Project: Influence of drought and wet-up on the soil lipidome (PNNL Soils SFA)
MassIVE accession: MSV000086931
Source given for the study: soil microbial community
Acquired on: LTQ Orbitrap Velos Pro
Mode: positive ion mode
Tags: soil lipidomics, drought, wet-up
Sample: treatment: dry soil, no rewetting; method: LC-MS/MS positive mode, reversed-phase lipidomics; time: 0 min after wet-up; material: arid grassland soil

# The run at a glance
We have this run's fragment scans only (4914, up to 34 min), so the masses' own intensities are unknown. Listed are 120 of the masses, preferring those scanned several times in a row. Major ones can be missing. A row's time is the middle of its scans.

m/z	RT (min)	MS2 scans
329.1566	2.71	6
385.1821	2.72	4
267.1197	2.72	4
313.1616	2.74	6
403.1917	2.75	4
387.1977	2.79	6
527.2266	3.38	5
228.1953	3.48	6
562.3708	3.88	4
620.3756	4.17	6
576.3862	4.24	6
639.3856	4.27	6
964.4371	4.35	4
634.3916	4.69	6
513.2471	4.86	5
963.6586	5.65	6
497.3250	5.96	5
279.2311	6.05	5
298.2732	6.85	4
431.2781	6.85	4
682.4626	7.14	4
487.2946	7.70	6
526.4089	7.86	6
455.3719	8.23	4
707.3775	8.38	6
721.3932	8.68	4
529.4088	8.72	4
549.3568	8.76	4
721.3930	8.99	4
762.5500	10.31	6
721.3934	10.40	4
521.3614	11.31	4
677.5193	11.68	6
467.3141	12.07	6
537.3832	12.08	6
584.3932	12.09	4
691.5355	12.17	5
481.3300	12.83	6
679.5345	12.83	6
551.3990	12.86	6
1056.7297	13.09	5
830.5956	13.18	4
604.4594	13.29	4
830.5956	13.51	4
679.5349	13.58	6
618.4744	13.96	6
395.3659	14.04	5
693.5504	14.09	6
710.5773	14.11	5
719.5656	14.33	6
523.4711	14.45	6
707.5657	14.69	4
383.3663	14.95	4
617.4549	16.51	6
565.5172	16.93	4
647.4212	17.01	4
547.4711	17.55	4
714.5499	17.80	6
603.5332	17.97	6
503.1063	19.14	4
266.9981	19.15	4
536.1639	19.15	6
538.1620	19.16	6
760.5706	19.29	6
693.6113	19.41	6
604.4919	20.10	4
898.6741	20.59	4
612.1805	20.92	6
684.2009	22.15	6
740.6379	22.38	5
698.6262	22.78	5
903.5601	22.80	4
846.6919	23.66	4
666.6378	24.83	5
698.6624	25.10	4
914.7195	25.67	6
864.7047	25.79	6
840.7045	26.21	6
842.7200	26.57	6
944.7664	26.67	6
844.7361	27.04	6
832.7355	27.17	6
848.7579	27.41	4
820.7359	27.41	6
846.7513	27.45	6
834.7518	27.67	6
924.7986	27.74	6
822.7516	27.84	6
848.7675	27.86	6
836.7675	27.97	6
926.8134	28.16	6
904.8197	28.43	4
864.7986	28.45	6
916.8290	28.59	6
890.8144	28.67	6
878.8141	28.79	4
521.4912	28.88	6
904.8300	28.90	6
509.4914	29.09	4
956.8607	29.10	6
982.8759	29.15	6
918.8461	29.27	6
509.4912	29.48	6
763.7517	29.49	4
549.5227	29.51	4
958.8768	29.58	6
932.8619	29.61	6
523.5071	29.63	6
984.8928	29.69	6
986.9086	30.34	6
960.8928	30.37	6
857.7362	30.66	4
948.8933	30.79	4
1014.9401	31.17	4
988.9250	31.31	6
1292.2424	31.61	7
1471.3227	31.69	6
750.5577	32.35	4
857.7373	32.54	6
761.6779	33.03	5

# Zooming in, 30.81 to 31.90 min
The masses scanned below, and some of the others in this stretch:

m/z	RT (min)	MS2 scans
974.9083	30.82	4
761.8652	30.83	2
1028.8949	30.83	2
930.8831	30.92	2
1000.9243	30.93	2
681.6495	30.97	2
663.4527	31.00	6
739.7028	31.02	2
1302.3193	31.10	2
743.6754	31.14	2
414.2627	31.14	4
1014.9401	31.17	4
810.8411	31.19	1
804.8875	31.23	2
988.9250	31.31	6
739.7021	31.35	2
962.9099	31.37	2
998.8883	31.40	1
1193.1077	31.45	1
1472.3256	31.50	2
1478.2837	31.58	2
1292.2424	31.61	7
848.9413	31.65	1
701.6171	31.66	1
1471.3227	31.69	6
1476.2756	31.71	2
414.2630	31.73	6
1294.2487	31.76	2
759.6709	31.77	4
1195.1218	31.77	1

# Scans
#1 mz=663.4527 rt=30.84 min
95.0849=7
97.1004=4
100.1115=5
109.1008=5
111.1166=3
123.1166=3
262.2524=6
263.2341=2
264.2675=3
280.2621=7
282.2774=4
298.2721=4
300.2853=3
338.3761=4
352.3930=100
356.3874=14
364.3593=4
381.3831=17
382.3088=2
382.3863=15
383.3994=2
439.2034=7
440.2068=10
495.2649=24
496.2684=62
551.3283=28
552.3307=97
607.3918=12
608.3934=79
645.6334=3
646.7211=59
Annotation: Composition C42H64O4P+; not identified further. Some main peaks are unassigned, so the spectrum may be mixed.

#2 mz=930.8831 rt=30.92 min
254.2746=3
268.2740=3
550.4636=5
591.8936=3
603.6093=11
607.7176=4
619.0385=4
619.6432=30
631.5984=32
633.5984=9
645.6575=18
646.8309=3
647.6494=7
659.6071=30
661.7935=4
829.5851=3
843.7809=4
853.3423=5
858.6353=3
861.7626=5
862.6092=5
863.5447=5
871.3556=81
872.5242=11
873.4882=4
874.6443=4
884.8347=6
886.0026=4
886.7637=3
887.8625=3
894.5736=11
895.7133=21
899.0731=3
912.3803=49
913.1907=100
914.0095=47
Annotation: Tentative composition C60H116NO5+. This scan alone may not settle the call.

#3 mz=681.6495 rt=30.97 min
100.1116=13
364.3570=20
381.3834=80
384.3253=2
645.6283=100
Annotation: Tentatively CCCCCCC(O)CCCCCCCCCCC(=O)NCCCCCCNC(=O)CCCCCCCCCCC(O)CCCCCC or a related isomer (C42H84N2O4, [M+H]+). Class: Fatty Acyls.
Peak formulas, by exact mass:
  100.1116 C6H14N+
  364.3570 C24H46NO+
  381.3834 C24H49N2O+
  645.6283 C42H81N2O2+ loss of 2 H2O

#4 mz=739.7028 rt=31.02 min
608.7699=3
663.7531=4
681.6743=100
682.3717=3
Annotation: Candidate ion formulas, none certain: C49H91N2O2+ 0.11.

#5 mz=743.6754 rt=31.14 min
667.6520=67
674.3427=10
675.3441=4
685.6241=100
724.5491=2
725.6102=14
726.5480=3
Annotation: Composition C49H88N2NaO+; not identified further. This scan alone may not settle the call.
Peak formulas, by exact mass:
  685.6241 C47H82NaO+ loss of C2H6N2

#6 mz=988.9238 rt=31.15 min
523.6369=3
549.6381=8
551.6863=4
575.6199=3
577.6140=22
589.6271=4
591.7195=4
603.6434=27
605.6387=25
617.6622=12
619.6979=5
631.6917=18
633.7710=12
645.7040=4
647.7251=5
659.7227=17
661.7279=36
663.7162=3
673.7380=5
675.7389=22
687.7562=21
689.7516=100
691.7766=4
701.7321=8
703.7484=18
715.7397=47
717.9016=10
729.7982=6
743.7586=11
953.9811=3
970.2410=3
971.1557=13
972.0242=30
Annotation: Composition C63H122NO6+; not identified further.

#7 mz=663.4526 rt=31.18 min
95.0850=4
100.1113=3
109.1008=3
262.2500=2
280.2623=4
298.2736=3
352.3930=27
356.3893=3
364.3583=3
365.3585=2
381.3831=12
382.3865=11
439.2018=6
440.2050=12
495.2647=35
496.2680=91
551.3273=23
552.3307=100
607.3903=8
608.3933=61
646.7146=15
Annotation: Composition C42H64O4P+; not identified further. Some main peaks are unassigned, so the spectrum may be mixed.

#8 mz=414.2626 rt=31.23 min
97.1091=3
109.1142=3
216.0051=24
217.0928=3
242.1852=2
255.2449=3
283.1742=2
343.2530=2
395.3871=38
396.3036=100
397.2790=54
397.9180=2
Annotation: Composition C25H36NO4+; not identified further. This scan alone may not settle the call. Some main peaks are unassigned, so the spectrum may be mixed.

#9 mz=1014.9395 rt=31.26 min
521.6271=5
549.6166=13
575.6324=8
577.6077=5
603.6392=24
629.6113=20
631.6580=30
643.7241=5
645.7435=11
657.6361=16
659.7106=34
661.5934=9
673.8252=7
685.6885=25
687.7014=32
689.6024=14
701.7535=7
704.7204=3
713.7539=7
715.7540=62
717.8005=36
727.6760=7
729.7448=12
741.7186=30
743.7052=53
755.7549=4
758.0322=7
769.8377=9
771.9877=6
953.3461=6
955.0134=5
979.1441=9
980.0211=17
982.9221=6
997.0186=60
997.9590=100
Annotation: Tentative composition C65H124NO6+.

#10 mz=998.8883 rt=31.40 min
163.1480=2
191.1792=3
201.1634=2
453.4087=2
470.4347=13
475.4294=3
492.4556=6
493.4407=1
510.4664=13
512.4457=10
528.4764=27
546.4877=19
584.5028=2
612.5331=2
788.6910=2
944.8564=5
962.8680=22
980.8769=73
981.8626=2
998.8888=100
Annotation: Precursor loses H2O to 980.8769, 2 H2O to 962.8680.

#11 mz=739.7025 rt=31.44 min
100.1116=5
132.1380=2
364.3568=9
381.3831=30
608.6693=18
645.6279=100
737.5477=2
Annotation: Small ions: 100.1116 C6H14N+. Candidate ion formulas, none certain: C49H91N2O2+ 0.47.

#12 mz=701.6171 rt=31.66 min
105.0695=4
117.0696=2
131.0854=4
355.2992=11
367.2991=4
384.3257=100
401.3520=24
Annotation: Tentatively CCCCCCC(O)CCCCCCCCCCC(=O)NCc1cccc(CNC(=O)CCCCCCCCCCC(O)CCCCCC)c1 or a related isomer (C44H80N2O4, [M+H]+). Class: Fatty Acyls.
Peak formulas, by exact mass:
  131.0854 C10H11+
  355.2992 C25H39O+
  384.3257 C26H42NO+
  401.3520 C26H45N2O+

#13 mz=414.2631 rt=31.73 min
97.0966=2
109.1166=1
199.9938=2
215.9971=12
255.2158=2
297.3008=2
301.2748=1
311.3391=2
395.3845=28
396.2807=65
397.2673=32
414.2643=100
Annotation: Tentative composition C25H36NO4+. This scan alone may not settle the call. Some main peaks are unassigned, so the spectrum may be mixed.

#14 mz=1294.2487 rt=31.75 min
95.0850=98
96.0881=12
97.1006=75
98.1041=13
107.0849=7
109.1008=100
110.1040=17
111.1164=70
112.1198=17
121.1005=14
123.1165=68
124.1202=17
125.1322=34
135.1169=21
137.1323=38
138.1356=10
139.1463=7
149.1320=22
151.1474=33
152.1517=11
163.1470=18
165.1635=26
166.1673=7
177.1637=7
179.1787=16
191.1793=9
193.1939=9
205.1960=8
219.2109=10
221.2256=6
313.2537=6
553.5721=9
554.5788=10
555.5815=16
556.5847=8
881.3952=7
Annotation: Small ions: 165.1635 C12H21+, 163.1470 C12H19+, 151.1474 C11H19+, 149.1320 C11H17+, 137.1323 C10H17+, 135.1169 C10H15+, 125.1322 C9H17+, 123.1165 C9H15+, 121.1005 C9H13+, 111.1164 C8H15+, 109.1008 C8H13+, 107.0849 C8H11+, 97.1006 C7H13+, 95.0850 C7H11+.

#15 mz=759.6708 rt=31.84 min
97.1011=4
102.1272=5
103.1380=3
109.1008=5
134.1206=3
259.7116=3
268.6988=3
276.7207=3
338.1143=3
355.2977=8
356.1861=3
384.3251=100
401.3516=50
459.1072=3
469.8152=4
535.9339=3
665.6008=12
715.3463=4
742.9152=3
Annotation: Small ions: 109.1008 C8H13+. Candidate ion formulas, none certain: C44H92N2O5P+ 0.25.

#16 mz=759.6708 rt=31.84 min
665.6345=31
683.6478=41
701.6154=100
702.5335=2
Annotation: Candidate ion formulas, none certain: C44H92N2O5P+ 0.11.

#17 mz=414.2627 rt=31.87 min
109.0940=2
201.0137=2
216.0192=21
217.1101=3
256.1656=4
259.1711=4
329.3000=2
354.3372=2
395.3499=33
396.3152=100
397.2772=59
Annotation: Composition C25H36NO4+; not identified further. This scan alone may not settle the call. Some main peaks are unassigned, so the spectrum may be mixed.

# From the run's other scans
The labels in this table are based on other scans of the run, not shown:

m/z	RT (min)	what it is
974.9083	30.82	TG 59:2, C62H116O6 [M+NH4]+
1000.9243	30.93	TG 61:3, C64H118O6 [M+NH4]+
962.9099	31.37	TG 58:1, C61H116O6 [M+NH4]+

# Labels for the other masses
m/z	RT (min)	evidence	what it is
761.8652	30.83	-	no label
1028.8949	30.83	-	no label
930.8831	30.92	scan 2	tentatively C60H116NO5+
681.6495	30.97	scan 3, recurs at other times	tentatively CCCCCCC(O)CCCCCCCCCCC(=O)NCCCCCCNC(=O)CCCCCCCCCCC(O)CCCCCC or an isomer, C42H84N2O4 [M+H]+, usually a lab contaminant (perhaps background, or a peak's tail)
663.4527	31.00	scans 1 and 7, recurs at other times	probably C42H64O4P+ (the spectrum may be mixed) (perhaps background, or a peak's tail)
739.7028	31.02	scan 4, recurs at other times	no label (perhaps background, or a peak's tail)
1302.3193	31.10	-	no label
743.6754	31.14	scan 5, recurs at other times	probably C49H88N2NaO+ (perhaps background, or a peak's tail)
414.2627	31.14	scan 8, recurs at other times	probably C25H36NO4+ (the spectrum may be mixed) (perhaps background, or a peak's tail)
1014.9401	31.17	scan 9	tentatively C65H124NO6+
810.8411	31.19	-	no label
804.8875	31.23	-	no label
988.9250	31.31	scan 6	probably C63H122NO6+
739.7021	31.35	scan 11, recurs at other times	no label (perhaps background, or a peak's tail)
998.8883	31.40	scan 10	no label
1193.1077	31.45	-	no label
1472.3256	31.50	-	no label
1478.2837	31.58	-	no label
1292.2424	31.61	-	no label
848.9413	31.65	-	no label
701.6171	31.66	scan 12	tentatively CCCCCCC(O)CCCCCCCCCCC(=O)NCc1cccc(CNC(=O)CCCCCCCCCCC(O)CCCCCC)c1 or an isomer, C44H80N2O4 [M+H]+, usually a lab contaminant
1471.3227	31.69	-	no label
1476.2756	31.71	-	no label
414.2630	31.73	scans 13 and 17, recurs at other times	tentatively C25H36NO4+ (the spectrum may be mixed) (perhaps background, or a peak's tail)
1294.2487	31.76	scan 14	no label
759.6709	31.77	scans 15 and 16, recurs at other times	no label (perhaps background, or a peak's tail)
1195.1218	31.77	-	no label